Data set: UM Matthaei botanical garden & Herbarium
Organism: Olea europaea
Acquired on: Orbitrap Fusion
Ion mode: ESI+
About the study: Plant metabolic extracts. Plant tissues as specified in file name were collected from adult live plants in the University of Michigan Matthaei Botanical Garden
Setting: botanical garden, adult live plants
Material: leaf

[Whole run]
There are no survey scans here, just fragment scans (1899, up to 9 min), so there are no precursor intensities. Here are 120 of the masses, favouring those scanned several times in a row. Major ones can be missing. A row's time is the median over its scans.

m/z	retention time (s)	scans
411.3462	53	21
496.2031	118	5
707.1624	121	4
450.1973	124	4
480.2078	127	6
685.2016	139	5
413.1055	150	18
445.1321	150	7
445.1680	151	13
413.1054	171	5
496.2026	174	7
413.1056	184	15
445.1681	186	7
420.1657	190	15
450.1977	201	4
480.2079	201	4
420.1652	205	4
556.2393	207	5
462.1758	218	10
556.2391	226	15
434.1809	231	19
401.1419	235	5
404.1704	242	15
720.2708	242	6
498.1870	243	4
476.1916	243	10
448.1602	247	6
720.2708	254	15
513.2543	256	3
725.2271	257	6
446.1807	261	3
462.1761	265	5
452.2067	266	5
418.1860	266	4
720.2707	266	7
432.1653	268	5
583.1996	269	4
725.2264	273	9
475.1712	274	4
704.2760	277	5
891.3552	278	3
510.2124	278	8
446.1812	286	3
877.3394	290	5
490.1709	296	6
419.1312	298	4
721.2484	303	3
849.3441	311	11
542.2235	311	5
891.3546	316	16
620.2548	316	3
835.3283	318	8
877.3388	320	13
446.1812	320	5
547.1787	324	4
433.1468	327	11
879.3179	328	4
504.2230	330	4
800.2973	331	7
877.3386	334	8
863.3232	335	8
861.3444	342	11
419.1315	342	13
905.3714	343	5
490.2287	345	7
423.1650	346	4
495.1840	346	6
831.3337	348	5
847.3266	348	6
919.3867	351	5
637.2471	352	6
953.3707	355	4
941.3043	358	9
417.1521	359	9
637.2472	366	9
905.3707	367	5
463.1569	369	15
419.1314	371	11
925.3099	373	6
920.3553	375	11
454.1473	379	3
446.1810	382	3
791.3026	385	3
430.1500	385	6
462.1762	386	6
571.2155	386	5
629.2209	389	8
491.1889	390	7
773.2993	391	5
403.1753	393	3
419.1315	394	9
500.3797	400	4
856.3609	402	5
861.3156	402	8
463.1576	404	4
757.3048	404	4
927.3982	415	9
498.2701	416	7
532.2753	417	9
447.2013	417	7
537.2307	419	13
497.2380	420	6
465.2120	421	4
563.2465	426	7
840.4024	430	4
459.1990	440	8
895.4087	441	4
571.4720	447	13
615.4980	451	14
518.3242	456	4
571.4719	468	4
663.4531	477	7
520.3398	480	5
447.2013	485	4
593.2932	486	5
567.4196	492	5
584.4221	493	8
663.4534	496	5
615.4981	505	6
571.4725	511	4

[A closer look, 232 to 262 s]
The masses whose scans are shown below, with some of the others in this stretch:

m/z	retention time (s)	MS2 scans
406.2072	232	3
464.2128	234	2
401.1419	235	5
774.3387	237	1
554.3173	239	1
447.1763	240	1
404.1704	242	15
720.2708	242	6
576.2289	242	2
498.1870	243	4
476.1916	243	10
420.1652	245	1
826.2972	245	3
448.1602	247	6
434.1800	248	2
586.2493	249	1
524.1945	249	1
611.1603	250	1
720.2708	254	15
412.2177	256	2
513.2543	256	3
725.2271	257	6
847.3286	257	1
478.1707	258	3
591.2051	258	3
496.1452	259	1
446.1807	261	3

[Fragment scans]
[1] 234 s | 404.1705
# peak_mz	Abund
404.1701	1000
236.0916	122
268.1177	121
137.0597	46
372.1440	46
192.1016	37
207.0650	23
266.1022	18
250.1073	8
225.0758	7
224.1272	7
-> The ion is C21H26NO7+.
Peak assignments:
  m/z 192.1016 C11H14NO2+
  m/z 207.0650 C11H11O4+
  m/z 224.1272 C12H18NO3+
  m/z 225.0758 C11H13O5+
  m/z 236.0916 C12H14NO4+
  m/z 250.1073 C13H16NO4+
  m/z 266.1022 C13H16NO5+
  m/z 268.1177 C13H18NO5+
  m/z 372.1440 C20H22NO6+ (loss of CH4O)
  m/z 404.1701 C21H26NO7+ (precursor)

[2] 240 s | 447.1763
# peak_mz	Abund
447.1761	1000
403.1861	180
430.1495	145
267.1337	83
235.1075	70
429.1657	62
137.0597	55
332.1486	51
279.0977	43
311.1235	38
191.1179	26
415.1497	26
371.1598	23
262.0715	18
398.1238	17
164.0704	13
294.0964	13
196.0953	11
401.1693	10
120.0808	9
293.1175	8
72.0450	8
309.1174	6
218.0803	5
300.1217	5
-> The ion is C22H27N2O8+.
Peak assignments:
  m/z 72.0450 C3H6NO+
  m/z 120.0808 C8H10N+
  m/z 164.0704 C9H10NO2+
  m/z 191.1179 C11H15N2O+
  m/z 235.1075 C12H15N2O3+
  m/z 262.0715 C13H12NO5+
  m/z 267.1337 C13H19N2O4+
  m/z 279.0977 C13H15N2O5+
  m/z 293.1175 C19H17O3+
  m/z 294.0964 C14H16NO6+
  m/z 311.1235 C14H19N2O6+
  m/z 332.1486 C18H22NO5+
  m/z 371.1598 C20H23N2O5+ (loss of C2H4O3)
  m/z 398.1238 C21H20NO7+
  m/z 403.1861 C21H27N2O6+ (loss of CO2)
  m/z 415.1497 C21H23N2O7+ (loss of CH4O)
  m/z 429.1657 C22H25N2O7+ (loss of H2O)
  m/z 430.1495 C22H24NO8+ (loss of NH3)
  m/z 447.1761 C22H27N2O8+ (precursor)

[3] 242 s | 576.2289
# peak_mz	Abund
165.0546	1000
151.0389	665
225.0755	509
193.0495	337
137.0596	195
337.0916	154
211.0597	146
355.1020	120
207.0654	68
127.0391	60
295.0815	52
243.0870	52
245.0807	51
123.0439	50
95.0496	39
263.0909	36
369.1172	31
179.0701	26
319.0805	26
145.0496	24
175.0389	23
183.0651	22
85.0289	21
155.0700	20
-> Likely formula C25H34O14 ([M+NH4]+, ion C25H38NO14+).
Peak assignments:
  m/z 123.0439 C7H7O2+
  m/z 127.0391 C6H7O3+
  m/z 151.0389 C8H7O3+
  m/z 165.0546 C9H9O3+
  m/z 193.0495 C10H9O4+
  m/z 207.0654 C11H11O4+
  m/z 211.0597 C10H11O5+
  m/z 225.0755 C11H13O5+
  m/z 243.0870 C11H15O6+
  m/z 245.0807 C14H13O4+
  m/z 295.0815 C14H15O7+
  m/z 337.0916 C16H17O8+
  m/z 355.1020 C16H19O9+

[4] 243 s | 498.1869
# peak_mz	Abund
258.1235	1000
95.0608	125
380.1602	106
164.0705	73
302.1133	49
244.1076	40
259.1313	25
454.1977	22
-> Tentative composition C25H28N3O8+. Another ion of the same compound would help confirm this.
Peak assignments:
  m/z 95.0608 C5H7N2+
  m/z 164.0705 C9H10NO2+
  m/z 258.1235 C14H16N3O2+
  m/z 302.1133 C15H16N3O4+
  m/z 380.1602 C21H22N3O4+

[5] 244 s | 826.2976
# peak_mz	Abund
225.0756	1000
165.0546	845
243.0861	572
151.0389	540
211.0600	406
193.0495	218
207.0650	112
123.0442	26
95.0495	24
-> Tentative composition C34H52NO22+.
Peak assignments:
  m/z 151.0389 C8H7O3+
  m/z 165.0546 C9H9O3+
  m/z 193.0495 C10H9O4+
  m/z 207.0650 C11H11O4+
  m/z 211.0600 C10H11O5+
  m/z 225.0756 C11H13O5+
  m/z 243.0861 C11H15O6+

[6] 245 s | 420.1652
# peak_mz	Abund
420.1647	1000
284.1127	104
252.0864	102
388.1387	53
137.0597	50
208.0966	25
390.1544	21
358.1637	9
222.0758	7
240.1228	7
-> Tentative composition C21H26NO8+.
Peak assignments:
  m/z 208.0966 C11H14NO3+
  m/z 222.0758 C11H12NO4+
  m/z 240.1228 C12H18NO4+
  m/z 252.0864 C12H14NO5+
  m/z 284.1127 C13H18NO6+
  m/z 388.1387 C20H22NO7+ (loss of CH4O)
  m/z 390.1544 C20H24NO7+ (loss of CH2O)
  m/z 420.1647 C21H26NO8+ (precursor)

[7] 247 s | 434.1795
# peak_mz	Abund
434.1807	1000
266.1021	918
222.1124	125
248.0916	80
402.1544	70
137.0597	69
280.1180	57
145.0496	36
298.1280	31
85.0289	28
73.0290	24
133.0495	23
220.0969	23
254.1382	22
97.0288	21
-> Tentative composition C22H28NO8+. A better scan would help confirm this.
Peak assignments:
  m/z 222.1124 C12H16NO3+
  m/z 248.0916 C13H14NO4+
  m/z 266.1021 C13H16NO5+
  m/z 280.1180 C14H18NO5+
  m/z 402.1544 C21H24NO7+ (loss of CH4O)
  m/z 434.1807 C22H28NO8+ (precursor)

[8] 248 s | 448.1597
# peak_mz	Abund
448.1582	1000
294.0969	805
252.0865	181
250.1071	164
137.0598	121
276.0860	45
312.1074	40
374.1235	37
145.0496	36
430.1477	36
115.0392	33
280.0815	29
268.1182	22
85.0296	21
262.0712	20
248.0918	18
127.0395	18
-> The ion is C22H26NO9+.
Peak assignments:
  m/z 115.0392 C5H7O3+
  m/z 145.0496 C6H9O4+
  m/z 250.1071 C13H16NO4+
  m/z 252.0865 C12H14NO5+
  m/z 276.0860 C14H14NO5+
  m/z 294.0969 C14H16NO6+
  m/z 312.1074 C14H18NO7+
  m/z 374.1235 C19H20NO7+ (loss of C3H6O2)
  m/z 448.1582 C22H26NO9+ (precursor)

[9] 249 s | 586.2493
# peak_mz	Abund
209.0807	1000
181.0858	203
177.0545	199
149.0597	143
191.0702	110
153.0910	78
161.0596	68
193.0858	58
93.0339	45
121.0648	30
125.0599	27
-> Tentatively Citrusin B, COc1cc(C(O)C(CO)Oc2c(OC)cc(C=CCO)cc2OC)ccc1OC1OC(CO)C(O)C(O)C1O or a related isomer (C27H36O13, [M+NH4]+).
Chance of each structure for C27H36O13 [M+NH4]+:
  Citrusin B, COc1cc(C(O)C(CO)Oc2c(OC)cc(C=CCO)cc2OC)ccc1OC1OC(CO)C(O)C(O)C1O (0.30)
  Guaiacylglycerol beta-sinapyl ether 7-O-glucoside, COc1cc(C(OC2OC(CO)C(O)C(O)C2O)C(CO)Oc2c(OC)cc(C=CCO)cc2OC)ccc1O (0.11)
  COc1cc(C(O)C(CO)Oc2c(OC)cc(C=CCOC3OC(CO)C(O)C(O)C3O)cc2OC)ccc1O (0.03)
  something else (0.56)
Peak assignments:
  m/z 93.0339 C6H5O+
  m/z 149.0597 C9H9O2+
  m/z 153.0910 C9H13O2+
  m/z 161.0596 C10H9O2+
  m/z 177.0545 C10H9O3+
  m/z 181.0858 C10H13O3+
  m/z 191.0702 C11H11O3+
  m/z 193.0858 C11H13O3+
  m/z 209.0807 C11H13O4+

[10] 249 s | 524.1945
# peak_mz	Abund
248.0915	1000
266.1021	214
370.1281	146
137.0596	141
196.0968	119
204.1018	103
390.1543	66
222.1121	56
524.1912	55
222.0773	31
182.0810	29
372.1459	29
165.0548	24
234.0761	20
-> Tentative composition C25H34NO9S+. Another ion of the same compound would help confirm this.
Peak assignments:
  m/z 196.0968 C10H14NO3+
  m/z 204.1018 C12H14NO2+
  m/z 222.1121 C12H16NO3+
  m/z 248.0915 C13H14NO4+
  m/z 266.1021 C13H16NO5+
  m/z 370.1281 C20H20NO6+
  m/z 390.1543 C20H24NO7+
  m/z 524.1912 C25H34NO9S+ (precursor)

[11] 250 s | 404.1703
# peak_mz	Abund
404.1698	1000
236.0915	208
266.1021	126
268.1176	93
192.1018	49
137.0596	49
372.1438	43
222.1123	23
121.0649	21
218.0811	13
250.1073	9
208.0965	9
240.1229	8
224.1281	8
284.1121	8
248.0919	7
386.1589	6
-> The ion is C21H26NO7+.
Peak assignments:
  m/z 121.0649 C8H9O+
  m/z 192.1018 C11H14NO2+
  m/z 208.0965 C11H14NO3+
  m/z 218.0811 C12H12NO3+
  m/z 222.1123 C12H16NO3+
  m/z 236.0915 C12H14NO4+
  m/z 250.1073 C13H16NO4+
  m/z 266.1021 C13H16NO5+
  m/z 268.1176 C13H18NO5+
  m/z 372.1438 C20H22NO6+ (loss of CH4O)
  m/z 404.1698 C21H26NO7+ (precursor)

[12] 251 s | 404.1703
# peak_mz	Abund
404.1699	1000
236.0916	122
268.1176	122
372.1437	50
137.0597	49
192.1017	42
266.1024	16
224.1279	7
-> The ion is C21H26NO7+.
Peak assignments:
  m/z 192.1017 C11H14NO2+
  m/z 224.1279 C12H18NO3+
  m/z 236.0916 C12H14NO4+
  m/z 266.1024 C13H16NO5+
  m/z 268.1176 C13H18NO5+
  m/z 372.1437 C20H22NO6+ (loss of CH4O)
  m/z 404.1699 C21H26NO7+ (precursor)

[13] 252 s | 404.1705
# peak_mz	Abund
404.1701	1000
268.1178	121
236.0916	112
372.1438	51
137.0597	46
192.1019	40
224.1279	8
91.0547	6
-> The ion is C21H26NO7+.
Peak assignments:
  m/z 91.0547 C7H7+
  m/z 192.1019 C11H14NO2+
  m/z 224.1279 C12H18NO3+
  m/z 236.0916 C12H14NO4+
  m/z 268.1178 C13H18NO5+
  m/z 372.1438 C20H22NO6+ (loss of CH4O)
  m/z 404.1701 C21H26NO7+ (precursor)

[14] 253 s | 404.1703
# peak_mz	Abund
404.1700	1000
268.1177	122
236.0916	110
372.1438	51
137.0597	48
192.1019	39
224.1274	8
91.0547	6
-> The ion is C21H26NO7+.
Peak assignments:
  m/z 91.0547 C7H7+
  m/z 192.1019 C11H14NO2+
  m/z 224.1274 C12H18NO3+
  m/z 236.0916 C12H14NO4+
  m/z 268.1177 C13H18NO5+
  m/z 372.1438 C20H22NO6+ (loss of CH4O)
  m/z 404.1700 C21H26NO7+ (precursor)

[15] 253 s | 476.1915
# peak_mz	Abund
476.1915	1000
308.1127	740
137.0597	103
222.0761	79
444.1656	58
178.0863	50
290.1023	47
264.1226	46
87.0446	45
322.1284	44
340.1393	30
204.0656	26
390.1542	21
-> Tentative composition C24H30NO9+. Another ion of the same compound would help confirm this.
Peak assignments:
  m/z 87.0446 C4H7O2+
  m/z 178.0863 C10H12NO2+
  m/z 222.0761 C11H12NO4+
  m/z 264.1226 C14H18NO4+
  m/z 290.1023 C15H16NO5+
  m/z 308.1127 C15H18NO6+
  m/z 322.1284 C16H20NO6+
  m/z 340.1393 C16H22NO7+
  m/z 444.1656 C23H26NO8+ (loss of CH4O)
  m/z 476.1915 C24H30NO9+ (precursor)

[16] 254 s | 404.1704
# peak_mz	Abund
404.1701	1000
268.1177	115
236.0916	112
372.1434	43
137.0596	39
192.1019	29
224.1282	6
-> The ion is C21H26NO7+.
Peak assignments:
  m/z 192.1019 C11H14NO2+
  m/z 224.1282 C12H18NO3+
  m/z 236.0916 C12H14NO4+
  m/z 268.1177 C13H18NO5+
  m/z 372.1434 C20H22NO6+ (loss of CH4O)
  m/z 404.1701 C21H26NO7+ (precursor)

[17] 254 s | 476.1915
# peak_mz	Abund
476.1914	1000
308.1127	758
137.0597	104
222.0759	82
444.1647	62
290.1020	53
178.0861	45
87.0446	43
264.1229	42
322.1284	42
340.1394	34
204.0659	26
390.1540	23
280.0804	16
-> Tentative composition C24H30NO9+. Another ion of the same compound would help confirm this.
Peak assignments:
  m/z 87.0446 C4H7O2+
  m/z 178.0861 C10H12NO2+
  m/z 222.0759 C11H12NO4+
  m/z 264.1229 C14H18NO4+
  m/z 290.1020 C15H16NO5+
  m/z 308.1127 C15H18NO6+
  m/z 322.1284 C16H20NO6+
  m/z 340.1394 C16H22NO7+
  m/z 444.1647 C23H26NO8+ (loss of CH4O)
  m/z 476.1914 C24H30NO9+ (precursor)

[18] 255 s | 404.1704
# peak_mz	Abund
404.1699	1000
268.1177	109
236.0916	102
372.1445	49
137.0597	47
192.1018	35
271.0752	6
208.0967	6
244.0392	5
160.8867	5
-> The ion is C21H26NO7+.
Peak assignments:
  m/z 192.1018 C11H14NO2+
  m/z 208.0967 C11H14NO3+
  m/z 236.0916 C12H14NO4+
  m/z 268.1177 C13H18NO5+
  m/z 271.0752 C19H11O2+
  m/z 372.1445 C20H22NO6+ (loss of CH4O)
  m/z 404.1699 C21H26NO7+ (precursor)

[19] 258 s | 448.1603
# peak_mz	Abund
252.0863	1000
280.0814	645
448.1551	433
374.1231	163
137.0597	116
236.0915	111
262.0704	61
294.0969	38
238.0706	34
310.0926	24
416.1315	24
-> The ion is C22H26NO9+.
Peak assignments:
  m/z 236.0915 C12H14NO4+
  m/z 252.0863 C12H14NO5+
  m/z 262.0704 C13H12NO5+
  m/z 280.0814 C13H14NO6+
  m/z 374.1231 C19H20NO7+ (loss of C3H6O2)
  m/z 448.1551 C22H26NO9+ (precursor)

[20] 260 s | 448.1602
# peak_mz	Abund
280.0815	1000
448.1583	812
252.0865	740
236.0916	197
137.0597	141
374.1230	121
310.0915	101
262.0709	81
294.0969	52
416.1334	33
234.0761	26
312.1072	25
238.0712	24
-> The ion is C22H26NO9+.
Peak assignments:
  m/z 236.0916 C12H14NO4+
  m/z 252.0865 C12H14NO5+
  m/z 262.0709 C13H12NO5+
  m/z 280.0815 C13H14NO6+
  m/z 294.0969 C14H16NO6+
  m/z 310.0915 C14H16NO7+
  m/z 374.1230 C19H20NO7+ (loss of C3H6O2)
  m/z 448.1583 C22H26NO9+ (precursor)

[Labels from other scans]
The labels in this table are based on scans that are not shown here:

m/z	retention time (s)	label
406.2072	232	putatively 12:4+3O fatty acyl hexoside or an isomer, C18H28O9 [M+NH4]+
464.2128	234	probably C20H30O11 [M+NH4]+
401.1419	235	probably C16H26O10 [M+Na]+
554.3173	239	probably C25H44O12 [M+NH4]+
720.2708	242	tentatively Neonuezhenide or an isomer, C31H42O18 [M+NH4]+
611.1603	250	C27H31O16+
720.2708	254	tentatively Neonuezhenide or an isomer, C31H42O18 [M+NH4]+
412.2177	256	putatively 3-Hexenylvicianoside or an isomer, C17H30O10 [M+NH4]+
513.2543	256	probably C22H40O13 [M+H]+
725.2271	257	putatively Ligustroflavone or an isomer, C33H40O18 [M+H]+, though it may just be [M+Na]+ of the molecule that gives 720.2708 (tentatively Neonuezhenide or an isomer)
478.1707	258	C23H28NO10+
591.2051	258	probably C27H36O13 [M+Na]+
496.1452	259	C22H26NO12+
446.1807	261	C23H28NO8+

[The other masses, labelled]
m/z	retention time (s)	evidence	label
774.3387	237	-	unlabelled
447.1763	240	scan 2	C22H27N2O8+
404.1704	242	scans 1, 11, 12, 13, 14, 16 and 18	C21H26NO7+
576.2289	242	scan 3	probably C25H34O14 [M+NH4]+
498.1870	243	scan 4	tentatively C25H28N3O8+
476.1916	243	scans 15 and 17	tentatively C24H30NO9+
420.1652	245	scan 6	tentatively C21H26NO8+
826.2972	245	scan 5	tentatively C34H52NO22+
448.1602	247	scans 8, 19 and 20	C22H26NO9+
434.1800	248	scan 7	tentatively C22H28NO8+
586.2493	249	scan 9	tentatively Citrusin B or an isomer, C27H36O13 [M+NH4]+
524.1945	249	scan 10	tentatively C25H34NO9S+
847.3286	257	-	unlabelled